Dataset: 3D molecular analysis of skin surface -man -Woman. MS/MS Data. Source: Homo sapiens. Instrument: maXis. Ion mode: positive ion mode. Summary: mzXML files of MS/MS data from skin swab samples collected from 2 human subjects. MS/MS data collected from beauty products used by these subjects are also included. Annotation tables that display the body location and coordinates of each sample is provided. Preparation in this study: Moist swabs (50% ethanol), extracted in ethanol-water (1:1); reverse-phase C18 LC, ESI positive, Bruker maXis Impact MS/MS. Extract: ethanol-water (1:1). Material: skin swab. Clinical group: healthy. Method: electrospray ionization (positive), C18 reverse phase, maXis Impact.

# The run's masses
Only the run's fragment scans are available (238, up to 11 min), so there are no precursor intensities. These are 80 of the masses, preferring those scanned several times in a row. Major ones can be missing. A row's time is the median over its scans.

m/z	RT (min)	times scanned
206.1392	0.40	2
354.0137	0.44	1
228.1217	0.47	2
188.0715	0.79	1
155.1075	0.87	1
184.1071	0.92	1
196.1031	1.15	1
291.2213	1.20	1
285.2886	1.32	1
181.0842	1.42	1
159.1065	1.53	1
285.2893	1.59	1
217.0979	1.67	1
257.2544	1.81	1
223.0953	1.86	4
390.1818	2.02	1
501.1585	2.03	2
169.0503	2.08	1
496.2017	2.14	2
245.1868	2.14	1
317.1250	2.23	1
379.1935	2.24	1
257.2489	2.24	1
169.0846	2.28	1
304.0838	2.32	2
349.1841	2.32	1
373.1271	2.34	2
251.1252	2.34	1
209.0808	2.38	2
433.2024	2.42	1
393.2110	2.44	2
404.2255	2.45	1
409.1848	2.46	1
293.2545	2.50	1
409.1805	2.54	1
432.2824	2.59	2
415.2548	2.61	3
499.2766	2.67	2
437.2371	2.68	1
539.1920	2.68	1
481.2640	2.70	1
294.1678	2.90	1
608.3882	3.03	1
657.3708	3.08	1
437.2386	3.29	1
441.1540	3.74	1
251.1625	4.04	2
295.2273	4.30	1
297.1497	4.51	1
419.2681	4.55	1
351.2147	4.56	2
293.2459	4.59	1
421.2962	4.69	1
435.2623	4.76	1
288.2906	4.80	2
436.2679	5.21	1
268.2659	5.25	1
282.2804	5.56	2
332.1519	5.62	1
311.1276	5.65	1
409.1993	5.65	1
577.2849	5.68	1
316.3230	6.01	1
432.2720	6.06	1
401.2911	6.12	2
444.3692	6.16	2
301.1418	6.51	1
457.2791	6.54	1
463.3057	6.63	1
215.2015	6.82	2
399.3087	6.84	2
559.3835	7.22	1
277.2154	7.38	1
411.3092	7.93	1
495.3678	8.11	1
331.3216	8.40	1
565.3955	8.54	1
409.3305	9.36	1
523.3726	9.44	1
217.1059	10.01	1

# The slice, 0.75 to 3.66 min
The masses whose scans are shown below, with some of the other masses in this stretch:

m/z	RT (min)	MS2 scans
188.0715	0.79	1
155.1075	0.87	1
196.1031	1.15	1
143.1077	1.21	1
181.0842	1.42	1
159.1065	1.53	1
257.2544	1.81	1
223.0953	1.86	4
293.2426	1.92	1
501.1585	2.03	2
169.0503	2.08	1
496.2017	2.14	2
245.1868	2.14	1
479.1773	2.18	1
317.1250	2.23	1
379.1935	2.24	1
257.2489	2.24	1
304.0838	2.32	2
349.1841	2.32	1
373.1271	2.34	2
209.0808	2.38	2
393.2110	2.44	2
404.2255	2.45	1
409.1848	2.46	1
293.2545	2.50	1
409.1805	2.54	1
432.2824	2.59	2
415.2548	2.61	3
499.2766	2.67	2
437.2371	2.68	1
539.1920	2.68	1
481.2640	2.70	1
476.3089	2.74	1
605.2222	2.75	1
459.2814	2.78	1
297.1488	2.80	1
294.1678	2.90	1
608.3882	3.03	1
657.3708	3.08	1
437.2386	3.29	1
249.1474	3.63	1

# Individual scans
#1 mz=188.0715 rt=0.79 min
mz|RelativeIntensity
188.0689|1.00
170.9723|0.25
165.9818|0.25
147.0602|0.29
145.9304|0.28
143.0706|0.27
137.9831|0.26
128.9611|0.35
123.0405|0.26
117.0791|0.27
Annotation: Best ion formula, uncertain: C11H10NO2+. This scan alone may not settle the call. Much of the strong signal is not assigned to this ion.

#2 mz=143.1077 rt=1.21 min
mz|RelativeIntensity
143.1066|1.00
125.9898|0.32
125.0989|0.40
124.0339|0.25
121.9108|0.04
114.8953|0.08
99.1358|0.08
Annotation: Best ion formula, uncertain: C8H15O2+. This scan alone may not settle the call.

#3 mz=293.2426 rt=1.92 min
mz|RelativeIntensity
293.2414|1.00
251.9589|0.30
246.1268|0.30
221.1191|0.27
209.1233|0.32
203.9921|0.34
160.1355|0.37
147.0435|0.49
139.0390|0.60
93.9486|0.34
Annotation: Best ion formula, uncertain: C14H33N2O4+. Much of the strong signal is not assigned to this ion.

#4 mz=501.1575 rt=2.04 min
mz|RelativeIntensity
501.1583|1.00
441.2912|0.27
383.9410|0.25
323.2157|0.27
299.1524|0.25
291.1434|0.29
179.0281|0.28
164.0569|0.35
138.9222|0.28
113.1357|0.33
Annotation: Best ion formula, uncertain: C20H30NaO13+. Another ion of the same compound would help confirm this. Much of the strong signal is not assigned to this ion.

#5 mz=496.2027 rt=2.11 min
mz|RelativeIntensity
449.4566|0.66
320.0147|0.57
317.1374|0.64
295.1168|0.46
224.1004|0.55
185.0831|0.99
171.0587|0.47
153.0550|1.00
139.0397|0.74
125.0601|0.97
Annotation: Best ion formula, uncertain: C20H34NO13+. This scan alone may not settle the call. Much of the strong signal is not assigned to this ion.

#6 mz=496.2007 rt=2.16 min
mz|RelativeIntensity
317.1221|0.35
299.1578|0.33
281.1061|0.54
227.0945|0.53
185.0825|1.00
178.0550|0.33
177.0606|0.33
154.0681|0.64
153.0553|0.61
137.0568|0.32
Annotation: Best ion formula, uncertain: C20H34NO13+. This scan alone may not settle the call.
Peaks: 153.0553 C8H9O3+; 185.0825 C9H13O4+; 317.1221 C14H21O8+

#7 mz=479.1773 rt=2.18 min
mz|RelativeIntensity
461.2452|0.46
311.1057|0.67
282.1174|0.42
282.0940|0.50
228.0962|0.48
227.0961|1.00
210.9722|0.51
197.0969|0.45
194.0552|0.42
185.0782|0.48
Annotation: Best ion formula, uncertain: C20H31O13+. Another ion of the same compound would help confirm this. Much of the strong signal is not assigned to this ion.

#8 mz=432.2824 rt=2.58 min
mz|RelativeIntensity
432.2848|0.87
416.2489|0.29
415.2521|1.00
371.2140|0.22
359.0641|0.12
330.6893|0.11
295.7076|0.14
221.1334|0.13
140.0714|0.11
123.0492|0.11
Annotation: Best ion formula, uncertain: C18H42NO10+. This scan alone may not settle the call.
Peaks: 221.1334 C17H17+; 415.2521 C18H39O10+ (loss of NH3); 416.2489 C17H38NO10+ (loss of CH4); 432.2848 C18H42NO10+ precursor

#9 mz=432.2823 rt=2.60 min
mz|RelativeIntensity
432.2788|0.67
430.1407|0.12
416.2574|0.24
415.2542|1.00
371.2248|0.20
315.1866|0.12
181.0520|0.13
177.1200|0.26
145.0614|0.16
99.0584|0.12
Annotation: Best ion formula, uncertain: C18H42NO10+. This scan alone may not settle the call.

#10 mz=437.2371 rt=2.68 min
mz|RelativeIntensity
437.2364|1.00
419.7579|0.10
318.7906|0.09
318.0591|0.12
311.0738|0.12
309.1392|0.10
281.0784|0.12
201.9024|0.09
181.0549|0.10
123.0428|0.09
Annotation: Best ion formula, uncertain: C18H38NaO10+. Another ion of the same compound would help confirm this.

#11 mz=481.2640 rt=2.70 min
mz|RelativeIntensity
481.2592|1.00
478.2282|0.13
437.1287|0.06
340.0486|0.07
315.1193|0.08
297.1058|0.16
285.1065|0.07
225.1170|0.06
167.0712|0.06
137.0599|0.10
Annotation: Best ion formula, uncertain: C20H42NaO11+. Another ion of the same compound would help confirm this.

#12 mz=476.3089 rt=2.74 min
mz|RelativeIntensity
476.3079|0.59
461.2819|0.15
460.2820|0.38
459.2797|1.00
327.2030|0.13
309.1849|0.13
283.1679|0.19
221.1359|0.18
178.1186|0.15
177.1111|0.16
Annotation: Best ion formula, uncertain: C20H46NO11+. Another ion of the same compound would help confirm this.
Peaks: 177.1111 C8H17O4+; 327.2030 C14H31O8+; 459.2797 C20H43O11+ (loss of NH3); 476.3079 C20H46NO11+ precursor

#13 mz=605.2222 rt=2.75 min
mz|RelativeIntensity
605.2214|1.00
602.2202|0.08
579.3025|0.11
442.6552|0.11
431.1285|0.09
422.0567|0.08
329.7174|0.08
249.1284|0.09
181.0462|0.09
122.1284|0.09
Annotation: Best ion formula, uncertain: C28H38NaO13+. This scan alone may not settle the call.

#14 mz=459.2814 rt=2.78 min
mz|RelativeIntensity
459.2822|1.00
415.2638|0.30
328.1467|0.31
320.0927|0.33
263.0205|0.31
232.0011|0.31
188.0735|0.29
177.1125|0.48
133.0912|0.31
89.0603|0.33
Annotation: Best ion formula, uncertain: C20H43O11+. This scan alone may not settle the call. Much of the strong signal is not assigned to this ion.

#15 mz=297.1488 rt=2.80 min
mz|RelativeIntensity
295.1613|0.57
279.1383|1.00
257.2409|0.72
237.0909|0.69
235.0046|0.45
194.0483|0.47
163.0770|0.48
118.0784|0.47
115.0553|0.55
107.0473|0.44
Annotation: Best ion formula, uncertain: C19H21O3+. Much of the strong signal is not assigned to this ion.

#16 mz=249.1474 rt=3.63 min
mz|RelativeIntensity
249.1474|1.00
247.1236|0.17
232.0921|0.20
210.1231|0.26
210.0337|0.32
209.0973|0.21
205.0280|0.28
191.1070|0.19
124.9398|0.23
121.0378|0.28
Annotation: Best ion formula, uncertain: C13H22NaO3+. Another ion of the same compound would help confirm this.

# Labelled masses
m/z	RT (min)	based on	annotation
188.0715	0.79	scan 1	tentatively C11H10NO2+ (the spectrum may be mixed)
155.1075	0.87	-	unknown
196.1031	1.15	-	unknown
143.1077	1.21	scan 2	tentatively C8H15O2+
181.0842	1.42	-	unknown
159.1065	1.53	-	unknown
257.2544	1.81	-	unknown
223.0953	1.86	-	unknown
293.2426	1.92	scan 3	tentatively C14H33N2O4+ (the spectrum may be mixed)
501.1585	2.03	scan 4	tentatively C20H30NaO13+ (the spectrum may be mixed)
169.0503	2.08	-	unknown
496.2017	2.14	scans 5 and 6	tentatively C20H34NO13+ (the spectrum may be mixed)
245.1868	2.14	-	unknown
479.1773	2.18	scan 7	tentatively C20H31O13+ (the spectrum may be mixed)
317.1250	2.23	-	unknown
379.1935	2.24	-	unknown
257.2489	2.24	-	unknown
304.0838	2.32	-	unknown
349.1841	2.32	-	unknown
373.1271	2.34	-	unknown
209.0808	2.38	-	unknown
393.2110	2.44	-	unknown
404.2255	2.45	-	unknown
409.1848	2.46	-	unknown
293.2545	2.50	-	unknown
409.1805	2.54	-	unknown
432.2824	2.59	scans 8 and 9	tentatively C18H42NO10+
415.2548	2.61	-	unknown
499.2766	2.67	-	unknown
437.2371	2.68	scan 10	tentatively C18H38NaO10+
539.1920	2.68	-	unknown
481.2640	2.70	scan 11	tentatively C20H42NaO11+
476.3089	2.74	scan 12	tentatively C20H46NO11+
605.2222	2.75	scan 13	tentatively C28H38NaO13+
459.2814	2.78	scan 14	tentatively C20H43O11+ (the spectrum may be mixed)
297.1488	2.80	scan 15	tentatively C19H21O3+ (the spectrum may be mixed)
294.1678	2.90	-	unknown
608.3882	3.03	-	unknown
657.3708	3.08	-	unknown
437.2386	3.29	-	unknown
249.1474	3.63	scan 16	tentatively C13H22NaO3+